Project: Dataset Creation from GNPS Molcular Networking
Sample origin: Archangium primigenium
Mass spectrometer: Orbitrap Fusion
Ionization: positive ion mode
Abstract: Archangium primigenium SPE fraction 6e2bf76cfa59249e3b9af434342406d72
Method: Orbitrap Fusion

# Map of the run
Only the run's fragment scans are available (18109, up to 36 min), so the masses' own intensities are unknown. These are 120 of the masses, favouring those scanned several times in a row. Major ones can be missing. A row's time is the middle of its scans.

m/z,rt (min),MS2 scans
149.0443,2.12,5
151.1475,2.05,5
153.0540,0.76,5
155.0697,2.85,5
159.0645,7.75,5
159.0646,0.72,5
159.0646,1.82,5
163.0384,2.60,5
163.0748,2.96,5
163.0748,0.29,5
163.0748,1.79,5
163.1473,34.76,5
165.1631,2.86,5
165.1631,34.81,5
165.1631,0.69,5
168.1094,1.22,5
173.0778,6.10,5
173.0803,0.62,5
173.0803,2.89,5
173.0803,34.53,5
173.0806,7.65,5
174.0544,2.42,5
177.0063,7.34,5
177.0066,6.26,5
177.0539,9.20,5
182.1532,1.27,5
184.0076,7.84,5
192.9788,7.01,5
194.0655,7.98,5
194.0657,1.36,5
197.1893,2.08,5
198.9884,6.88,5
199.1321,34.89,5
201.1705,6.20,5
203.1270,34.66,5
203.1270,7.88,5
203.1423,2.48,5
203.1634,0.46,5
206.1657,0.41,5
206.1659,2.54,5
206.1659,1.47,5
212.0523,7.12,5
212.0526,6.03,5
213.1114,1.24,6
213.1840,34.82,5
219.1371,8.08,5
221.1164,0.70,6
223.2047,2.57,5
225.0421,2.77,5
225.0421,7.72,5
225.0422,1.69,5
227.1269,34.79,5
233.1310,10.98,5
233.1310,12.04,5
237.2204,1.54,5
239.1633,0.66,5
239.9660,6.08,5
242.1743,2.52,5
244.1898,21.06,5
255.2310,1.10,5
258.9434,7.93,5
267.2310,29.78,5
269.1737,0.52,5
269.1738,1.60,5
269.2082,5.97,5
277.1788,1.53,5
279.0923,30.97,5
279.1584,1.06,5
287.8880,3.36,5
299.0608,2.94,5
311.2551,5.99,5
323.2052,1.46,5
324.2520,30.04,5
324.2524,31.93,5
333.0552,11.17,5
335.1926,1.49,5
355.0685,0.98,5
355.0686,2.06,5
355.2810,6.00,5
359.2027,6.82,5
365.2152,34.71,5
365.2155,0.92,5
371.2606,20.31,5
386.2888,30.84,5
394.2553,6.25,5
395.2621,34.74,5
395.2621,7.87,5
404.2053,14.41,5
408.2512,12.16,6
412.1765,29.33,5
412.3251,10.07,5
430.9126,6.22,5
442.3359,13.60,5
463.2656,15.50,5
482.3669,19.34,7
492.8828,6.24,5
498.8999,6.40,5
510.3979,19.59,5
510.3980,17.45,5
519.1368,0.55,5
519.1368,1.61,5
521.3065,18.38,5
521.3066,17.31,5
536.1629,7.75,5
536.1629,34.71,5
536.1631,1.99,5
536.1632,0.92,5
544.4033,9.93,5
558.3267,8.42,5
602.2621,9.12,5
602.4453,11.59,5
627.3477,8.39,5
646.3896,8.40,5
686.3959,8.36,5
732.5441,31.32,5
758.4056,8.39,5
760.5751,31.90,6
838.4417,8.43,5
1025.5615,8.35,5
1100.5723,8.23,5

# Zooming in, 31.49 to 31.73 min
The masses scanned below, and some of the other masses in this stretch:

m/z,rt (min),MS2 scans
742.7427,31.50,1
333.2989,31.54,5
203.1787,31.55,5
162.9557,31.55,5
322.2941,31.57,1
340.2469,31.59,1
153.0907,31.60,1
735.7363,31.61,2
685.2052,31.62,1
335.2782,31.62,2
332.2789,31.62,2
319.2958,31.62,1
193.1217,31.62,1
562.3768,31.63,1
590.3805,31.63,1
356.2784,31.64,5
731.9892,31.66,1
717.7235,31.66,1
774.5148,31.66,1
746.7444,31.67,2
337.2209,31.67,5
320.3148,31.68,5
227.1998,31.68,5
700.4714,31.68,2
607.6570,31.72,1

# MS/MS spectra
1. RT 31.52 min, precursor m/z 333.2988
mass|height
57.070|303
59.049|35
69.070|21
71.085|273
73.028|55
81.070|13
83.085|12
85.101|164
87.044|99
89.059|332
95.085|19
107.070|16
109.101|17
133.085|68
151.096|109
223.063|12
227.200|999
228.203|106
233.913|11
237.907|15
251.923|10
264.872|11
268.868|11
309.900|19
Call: Ion formula C19H41O4+; adduct and structure open. Class: Organooxygen compounds.
Annotated peaks:
57.070: C4H9+
71.085: C5H11+
73.028: C3H5O2+
85.101: C6H13+
87.044: C4H7O2+
151.096: C6H15O4+ loss of C13H26

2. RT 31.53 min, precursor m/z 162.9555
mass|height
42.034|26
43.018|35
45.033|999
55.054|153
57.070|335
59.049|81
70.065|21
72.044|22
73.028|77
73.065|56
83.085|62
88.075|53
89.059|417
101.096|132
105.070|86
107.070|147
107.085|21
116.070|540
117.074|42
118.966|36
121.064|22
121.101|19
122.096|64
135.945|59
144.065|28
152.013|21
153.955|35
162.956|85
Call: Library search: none. Formula: undetermined.

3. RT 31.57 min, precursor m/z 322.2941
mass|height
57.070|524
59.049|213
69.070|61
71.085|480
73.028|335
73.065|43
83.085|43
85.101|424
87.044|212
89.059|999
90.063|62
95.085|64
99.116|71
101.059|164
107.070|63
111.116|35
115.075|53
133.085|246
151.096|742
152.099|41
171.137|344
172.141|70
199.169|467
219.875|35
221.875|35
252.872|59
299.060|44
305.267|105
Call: Tentatively 2-[2-(2-undecoxyethoxy)ethoxy]ethanol, CCCCCCCCCCCOCCOCCOCCO or a related isomer (C17H36O4, [M+NH4]+). Class: Organooxygen compounds.
Annotated peaks:
57.070: C4H9+
59.049: C3H7O+
69.070: C5H9+
71.085: C5H11+
73.028: C3H5O2+
73.065: C4H9O+
83.085: C6H11+
85.101: C6H13+
87.044: C4H7O2+
95.085: C7H11+
99.116: C7H15+
101.059: C5H9O2+
107.070: C4H11O3+
115.075: C6H11O2+
151.096: C6H15O4+ loss of C11H25N
171.137: C10H19O2+
305.267: C17H37O4+ loss of NH3
Candidates for C17H36O4 [M+NH4]+, with the chance of each:
2-[2-(2-undecoxyethoxy)ethoxy]ethanol, CCCCCCCCCCCOCCOCCOCCO 0.22
not listed 0.78

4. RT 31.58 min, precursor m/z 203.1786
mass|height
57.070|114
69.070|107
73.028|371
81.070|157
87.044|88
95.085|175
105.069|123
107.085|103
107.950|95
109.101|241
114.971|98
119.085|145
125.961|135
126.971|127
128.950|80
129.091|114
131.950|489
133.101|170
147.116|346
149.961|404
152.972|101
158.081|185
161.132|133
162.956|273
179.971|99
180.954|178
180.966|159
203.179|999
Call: Ion formula C15H23+; adduct and structure open.

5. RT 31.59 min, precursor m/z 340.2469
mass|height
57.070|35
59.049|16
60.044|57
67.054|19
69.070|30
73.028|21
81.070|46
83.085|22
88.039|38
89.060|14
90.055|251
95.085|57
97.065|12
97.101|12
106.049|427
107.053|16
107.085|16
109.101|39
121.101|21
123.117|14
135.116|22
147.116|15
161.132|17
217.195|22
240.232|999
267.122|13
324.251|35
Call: Ion C19H34NO4+, likely [M+H]+ of C19H33NO4; structure open. Class: Carboxylic acids and derivatives.
Annotated peaks:
60.044: C2H6NO+
81.070: C6H9+
90.055: C3H8NO2+
95.085: C7H11+
106.049: C3H8NO3+
240.232: C15H30NO+ loss of C4H4O3

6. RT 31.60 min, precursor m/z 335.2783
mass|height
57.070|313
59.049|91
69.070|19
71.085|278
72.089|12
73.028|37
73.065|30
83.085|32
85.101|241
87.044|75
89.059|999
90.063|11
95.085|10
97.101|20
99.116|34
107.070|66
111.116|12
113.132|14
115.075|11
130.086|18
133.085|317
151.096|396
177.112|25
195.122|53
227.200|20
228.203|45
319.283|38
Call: Tentatively 2-[2-[2-(2-decoxyethoxy)ethoxy]ethoxy]ethanol, CCCCCCCCCCOCCOCCOCCOCCO or a related isomer (C18H38O5, [M+H]+). Class: Organooxygen compounds.
Annotated peaks:
57.070: C4H9+
59.049: C3H7O+
71.085: C5H11+
85.101: C6H13+
87.044: C4H7O2+
107.070: C4H11O3+
151.096: C6H15O4+ loss of C12H24O
195.122: C8H19O5+ loss of C10H20

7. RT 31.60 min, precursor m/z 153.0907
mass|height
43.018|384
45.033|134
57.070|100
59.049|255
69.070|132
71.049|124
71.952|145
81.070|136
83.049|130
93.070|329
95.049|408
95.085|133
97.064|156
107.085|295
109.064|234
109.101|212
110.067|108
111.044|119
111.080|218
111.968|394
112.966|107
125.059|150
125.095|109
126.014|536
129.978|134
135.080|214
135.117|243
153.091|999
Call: Ion C9H13O2+, likely [M+H]+ of C9H12O2; structure open.
Annotated peaks:
43.018: C2H3O+ loss of C7H10O
45.033: C2H5O+ loss of C7H8O
57.070: C4H9+ loss of C5H4O2
59.049: C3H7O+ loss of C6H6O
69.070: C5H9+ loss of C4H4O2
71.049: C4H7O+ loss of C5H6O
81.070: C6H9+ loss of C3H4O2
83.049: C5H7O+ loss of C4H6O
93.070: C7H9+ loss of C2H4O2
95.049: C6H7O+ loss of C3H6O
95.085: C7H11+ loss of C2H2O2
97.064: C6H9O+ loss of C3H4O
107.085: C8H11+ loss of CH2O2
109.064: C7H9O+ loss of C2H4O
109.101: C8H13+ loss of CO2
111.044: C6H7O2+ loss of C3H6
111.080: C7H11O+ loss of C2H2O
125.059: C7H9O2+ loss of C2H4
125.095: C8H13O+ loss of CO
135.080: C9H11O+ loss of H2O
153.091: C9H13O2+ (precursor)

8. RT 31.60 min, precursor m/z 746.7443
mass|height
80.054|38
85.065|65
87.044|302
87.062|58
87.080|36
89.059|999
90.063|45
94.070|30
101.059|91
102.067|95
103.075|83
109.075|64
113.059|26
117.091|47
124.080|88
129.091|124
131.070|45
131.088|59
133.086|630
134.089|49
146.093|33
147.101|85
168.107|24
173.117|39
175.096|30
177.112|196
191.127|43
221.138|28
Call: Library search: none. Formula: undetermined. Fragments with one fitting formula: 147.101 C7H15O3+, 129.091 C7H13O2+, 103.075 C5H11O2+, 101.059 C5H9O2+, 89.059 C4H9O2+, 87.044 C4H7O2+, 85.065 C5H9O+.

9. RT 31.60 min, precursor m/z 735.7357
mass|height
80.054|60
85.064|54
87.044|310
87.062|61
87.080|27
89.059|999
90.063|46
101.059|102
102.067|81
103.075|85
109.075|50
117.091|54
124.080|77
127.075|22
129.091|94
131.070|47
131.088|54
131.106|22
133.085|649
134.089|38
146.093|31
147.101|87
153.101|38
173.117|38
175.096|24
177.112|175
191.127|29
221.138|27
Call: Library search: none. Formula: undetermined. Fragments with one fitting formula: 147.101 C7H15O3+, 129.091 C7H13O2+, 117.091 C6H13O2+, 103.075 C5H11O2+, 101.059 C5H9O2+, 89.059 C4H9O2+, 87.044 C4H7O2+, 85.064 C5H9O+.

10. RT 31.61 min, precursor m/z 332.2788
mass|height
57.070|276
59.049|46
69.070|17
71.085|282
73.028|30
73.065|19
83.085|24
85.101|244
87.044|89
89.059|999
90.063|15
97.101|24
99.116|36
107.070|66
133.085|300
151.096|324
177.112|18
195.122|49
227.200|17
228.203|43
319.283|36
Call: Ion formula probably C18H38NO4+. Another ion of the same compound would help confirm this.
Annotated peaks:
57.070: C4H9+
59.049: C3H7O+
71.085: C5H11+
85.101: C6H13+
87.044: C4H7O2+
107.070: C4H11O3+
151.096: C6H15O4+ loss of C12H23N

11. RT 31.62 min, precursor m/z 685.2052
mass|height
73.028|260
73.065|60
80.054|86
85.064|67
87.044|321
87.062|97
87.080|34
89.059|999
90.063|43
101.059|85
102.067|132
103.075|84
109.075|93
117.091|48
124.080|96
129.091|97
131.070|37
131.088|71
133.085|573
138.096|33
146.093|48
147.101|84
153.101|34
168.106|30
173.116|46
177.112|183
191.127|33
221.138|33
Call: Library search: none. Tentative formulas, best first: C41H33O10+ 0.19. Fragments with one fitting formula: 147.101 C7H15O3+, 129.091 C7H13O2+, 103.075 C5H11O2+, 101.059 C5H9O2+, 89.059 C4H9O2+, 87.044 C4H7O2+, 85.064 C5H9O+, 73.065 C4H9O+, 73.028 C3H5O2+.

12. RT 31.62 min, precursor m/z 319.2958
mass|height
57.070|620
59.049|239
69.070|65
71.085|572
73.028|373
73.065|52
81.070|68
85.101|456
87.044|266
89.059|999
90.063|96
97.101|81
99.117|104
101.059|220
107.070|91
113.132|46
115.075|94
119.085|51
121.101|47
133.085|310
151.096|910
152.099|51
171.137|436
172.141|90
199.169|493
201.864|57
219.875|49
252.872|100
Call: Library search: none. Formula: undetermined. Fragments with one fitting formula: 119.085 C9H11+, 115.075 C6H11O2+, 107.070 C4H11O3+, 101.059 C5H9O2+, 99.117 C7H15+, 97.101 C7H13+, 89.059 C4H9O2+, 87.044 C4H7O2+, 85.101 C6H13+, 81.070 C6H9+, 73.065 C4H9O+, 73.028 C3H5O2+, 71.085 C5H11+, 69.070 C5H9+, 59.049 C3H7O+, 57.070 C4H9+.

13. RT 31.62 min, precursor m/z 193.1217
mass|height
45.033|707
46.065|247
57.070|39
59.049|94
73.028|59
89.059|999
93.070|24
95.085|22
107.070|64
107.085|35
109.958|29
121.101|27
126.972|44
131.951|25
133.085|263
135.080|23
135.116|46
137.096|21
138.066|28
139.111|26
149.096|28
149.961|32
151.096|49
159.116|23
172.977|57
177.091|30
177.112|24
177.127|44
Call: Ion formula C12H17O2+; adduct and structure open. May be an in-source fragment.
Annotated peaks:
45.033: C2H5O+ loss of C10H12O
59.049: C3H7O+ loss of C9H10O
73.028: C3H5O2+ loss of C9H12
135.116: C10H15+ loss of C2H2O2

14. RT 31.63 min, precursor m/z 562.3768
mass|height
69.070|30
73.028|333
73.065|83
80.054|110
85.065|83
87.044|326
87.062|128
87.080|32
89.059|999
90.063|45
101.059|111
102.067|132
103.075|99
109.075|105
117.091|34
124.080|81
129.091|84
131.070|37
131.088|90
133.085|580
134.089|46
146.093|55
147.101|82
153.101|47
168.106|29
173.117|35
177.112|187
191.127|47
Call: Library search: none. Formula: undetermined. Fragments with one fitting formula: 147.101 C7H15O3+, 129.091 C7H13O2+, 103.075 C5H11O2+, 101.059 C5H9O2+, 89.059 C4H9O2+, 87.044 C4H7O2+, 85.065 C5H9O+, 73.065 C4H9O+, 73.028 C3H5O2+.

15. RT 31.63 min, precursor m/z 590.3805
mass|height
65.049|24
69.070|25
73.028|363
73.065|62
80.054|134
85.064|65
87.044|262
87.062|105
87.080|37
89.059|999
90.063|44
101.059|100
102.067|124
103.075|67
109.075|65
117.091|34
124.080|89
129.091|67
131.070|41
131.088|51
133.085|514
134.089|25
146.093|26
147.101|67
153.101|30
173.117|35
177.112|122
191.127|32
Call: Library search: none. Formula: undetermined. Fragments with one fitting formula: 147.101 C7H15O3+, 129.091 C7H13O2+, 103.075 C5H11O2+, 101.059 C5H9O2+, 89.059 C4H9O2+, 87.044 C4H7O2+, 85.064 C5H9O+, 73.065 C4H9O+, 73.028 C3H5O2+.

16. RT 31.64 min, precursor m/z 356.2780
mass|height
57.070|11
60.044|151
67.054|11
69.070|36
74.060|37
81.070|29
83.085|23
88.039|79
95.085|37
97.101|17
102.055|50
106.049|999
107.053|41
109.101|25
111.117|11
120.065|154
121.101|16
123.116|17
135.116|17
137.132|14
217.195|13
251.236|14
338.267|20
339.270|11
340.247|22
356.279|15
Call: A weak lead: FA 17:1 amide of serine, C20H37NO4, [M+H]+.
Annotated peaks:
60.044: C2H6NO+
88.039: C3H6NO2+
102.055: C4H8NO2+
106.049: C3H8NO3+
120.065: C4H10NO3+
356.279: C20H38NO4+ (precursor)

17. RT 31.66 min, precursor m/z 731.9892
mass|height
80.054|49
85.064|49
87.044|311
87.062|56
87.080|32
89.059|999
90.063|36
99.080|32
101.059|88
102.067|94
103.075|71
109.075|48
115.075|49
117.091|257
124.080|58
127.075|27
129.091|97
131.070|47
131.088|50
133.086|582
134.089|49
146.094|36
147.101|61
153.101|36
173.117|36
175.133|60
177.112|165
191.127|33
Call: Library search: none. Formula: undetermined. Fragments with one fitting formula: 147.101 C7H15O3+, 129.091 C7H13O2+, 117.091 C6H13O2+, 103.075 C5H11O2+, 101.059 C5H9O2+, 89.059 C4H9O2+, 87.044 C4H7O2+.

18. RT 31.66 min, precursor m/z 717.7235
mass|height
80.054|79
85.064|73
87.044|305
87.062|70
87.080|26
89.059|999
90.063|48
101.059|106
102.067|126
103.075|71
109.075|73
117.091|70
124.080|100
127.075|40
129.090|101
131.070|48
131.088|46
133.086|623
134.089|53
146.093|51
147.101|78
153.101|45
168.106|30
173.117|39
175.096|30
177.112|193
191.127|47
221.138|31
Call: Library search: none. Formula: undetermined. Fragments with one fitting formula: 147.101 C7H15O3+, 129.090 C7H13O2+, 117.091 C6H13O2+, 103.075 C5H11O2+, 101.059 C5H9O2+, 89.059 C4H9O2+, 87.044 C4H7O2+, 85.064 C5H9O+.

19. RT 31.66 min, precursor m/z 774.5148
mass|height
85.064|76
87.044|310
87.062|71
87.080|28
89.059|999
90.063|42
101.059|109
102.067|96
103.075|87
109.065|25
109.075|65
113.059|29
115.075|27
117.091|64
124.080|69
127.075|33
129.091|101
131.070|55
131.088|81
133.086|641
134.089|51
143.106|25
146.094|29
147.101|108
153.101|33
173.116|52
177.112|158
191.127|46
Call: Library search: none. Formula: undetermined. Fragments with one fitting formula: 173.116 C9H17O3+, 147.101 C7H15O3+, 131.070 C6H11O3+, 129.091 C7H13O2+, 117.091 C6H13O2+, 103.075 C5H11O2+, 101.059 C5H9O2+, 89.059 C4H9O2+, 87.044 C4H7O2+, 85.064 C5H9O+.

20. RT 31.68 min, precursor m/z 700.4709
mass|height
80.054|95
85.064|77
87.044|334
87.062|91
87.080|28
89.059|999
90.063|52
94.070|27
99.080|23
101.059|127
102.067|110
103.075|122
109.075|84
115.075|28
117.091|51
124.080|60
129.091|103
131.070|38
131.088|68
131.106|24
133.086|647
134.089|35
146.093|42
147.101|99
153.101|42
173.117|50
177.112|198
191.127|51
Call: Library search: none. Tentative formulas, best first: C36H66N3O10+ 0.20. Fragments with one fitting formula: 147.101 C7H15O3+, 129.091 C7H13O2+, 117.091 C6H13O2+, 103.075 C5H11O2+, 101.059 C5H9O2+, 89.059 C4H9O2+, 87.044 C4H7O2+, 85.064 C5H9O+.

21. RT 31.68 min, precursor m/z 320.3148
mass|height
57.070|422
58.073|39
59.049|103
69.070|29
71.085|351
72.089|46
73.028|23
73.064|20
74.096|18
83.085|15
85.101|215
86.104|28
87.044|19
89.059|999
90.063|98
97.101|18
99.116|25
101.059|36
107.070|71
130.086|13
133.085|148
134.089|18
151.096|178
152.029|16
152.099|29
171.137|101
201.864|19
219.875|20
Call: Ion formula probably C18H42NO3+.
Annotated peaks:
57.070: C4H9+
59.049: C3H7O+
71.085: C5H11+
85.101: C6H13+
107.070: C4H11O3+
171.137: C10H19O2+
Candidates for C18H38O3 [M+NH4]+, with the chance of each:
2-(2-tetradecoxyethoxy)ethanol, CCCCCCCCCCCCCCOCCOCCO 0.23
not listed 0.77

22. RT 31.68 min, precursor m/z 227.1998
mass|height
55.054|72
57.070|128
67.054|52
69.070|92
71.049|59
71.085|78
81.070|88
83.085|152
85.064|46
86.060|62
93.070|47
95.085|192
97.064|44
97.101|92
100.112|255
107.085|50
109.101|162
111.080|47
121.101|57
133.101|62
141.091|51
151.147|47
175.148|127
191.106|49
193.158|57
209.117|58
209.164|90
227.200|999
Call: Ion formula C14H27O2+; adduct and structure open. May be an in-source fragment.
Annotated peaks:
55.054: C4H7+ loss of C10H20O2
57.070: C4H9+ loss of C10H18O2
67.054: C5H7+ loss of C9H20O2
69.070: C5H9+ loss of C9H18O2
71.049: C4H7O+ loss of C10H20O
71.085: C5H11+ loss of C9H16O2
81.070: C6H9+ loss of C8H18O2
83.085: C6H11+ loss of C8H16O2
85.064: C5H9O+ loss of C9H18O
93.070: C7H9+
95.085: C7H11+ loss of C7H16O2
97.064: C6H9O+ loss of C8H18O
97.101: C7H13+ loss of C7H14O2
107.085: C8H11+
109.101: C8H13+ loss of C6H14O2
111.080: C7H11O+ loss of C7H16O
121.101: C9H13+
141.091: C8H13O2+ loss of C6H14
151.147: C11H19+ loss of C3H8O2
175.148: C13H19+
193.158: C13H21O+
227.200: C14H27O2+ (precursor)

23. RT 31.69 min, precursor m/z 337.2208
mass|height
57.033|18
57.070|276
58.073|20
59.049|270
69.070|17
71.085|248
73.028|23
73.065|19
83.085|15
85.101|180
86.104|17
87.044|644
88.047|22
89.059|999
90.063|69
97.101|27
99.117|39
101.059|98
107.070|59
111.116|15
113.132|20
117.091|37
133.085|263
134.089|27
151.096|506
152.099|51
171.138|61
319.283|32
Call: Ion C16H33O7+, likely [M+H]+ of C16H32O7; structure open.
Annotated peaks:
57.070: C4H9+
59.049: C3H7O+
71.085: C5H11+
85.101: C6H13+
87.044: C4H7O2+
89.059: C4H9O2+
101.059: C5H9O2+
107.070: C4H11O3+
151.096: C6H15O4+ loss of C10H18O3
171.138: C10H19O2+ loss of C6H14O5

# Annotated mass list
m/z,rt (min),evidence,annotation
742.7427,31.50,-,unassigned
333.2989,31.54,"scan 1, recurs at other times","C19H41O4+ (perhaps background, or a peak's tail)"
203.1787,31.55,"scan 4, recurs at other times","probably C15H23+ (perhaps background, or a peak's tail)"
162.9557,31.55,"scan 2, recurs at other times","unassigned (perhaps background, or a peak's tail)"
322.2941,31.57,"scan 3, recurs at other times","tentatively 2-[2-(2-undecoxyethoxy)ethoxy]ethanol or an isomer, C17H36O4 [M+NH4]+, usually a lab contaminant (perhaps background, or a peak's tail)"
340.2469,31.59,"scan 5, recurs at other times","probably C19H33NO4 [M+H]+ (perhaps background, or a peak's tail)"
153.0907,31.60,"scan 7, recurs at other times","probably C9H12O2 [M+H]+ (perhaps background, or a peak's tail)"
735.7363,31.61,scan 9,unassigned
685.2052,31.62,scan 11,unassigned
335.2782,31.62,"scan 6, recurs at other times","tentatively 2-[2-[2-(2-decoxyethoxy)ethoxy]ethoxy]ethanol or an isomer, C18H38O5 [M+H]+, usually a lab contaminant (perhaps background, or a peak's tail)"
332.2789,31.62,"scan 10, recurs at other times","tentatively C18H38NO4+ (perhaps background, or a peak's tail)"
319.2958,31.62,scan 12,unassigned
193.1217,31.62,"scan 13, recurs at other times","C12H17O2+ (perhaps background, or a peak's tail)"
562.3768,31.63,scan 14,unassigned
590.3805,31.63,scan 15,unassigned
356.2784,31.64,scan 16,"tentatively FA 17:1 amide of serine, C20H37NO4 [M+H]+"
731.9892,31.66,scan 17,unassigned
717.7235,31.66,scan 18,unassigned
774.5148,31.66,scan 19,unassigned
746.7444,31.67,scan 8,unassigned
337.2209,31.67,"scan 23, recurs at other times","probably C16H32O7 [M+H]+ (perhaps background, or a peak's tail)"
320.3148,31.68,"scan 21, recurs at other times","tentatively C18H42NO3+ (perhaps background, or a peak's tail)"
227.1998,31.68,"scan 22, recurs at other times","C14H27O2+ (perhaps background, or a peak's tail)"
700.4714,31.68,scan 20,unassigned
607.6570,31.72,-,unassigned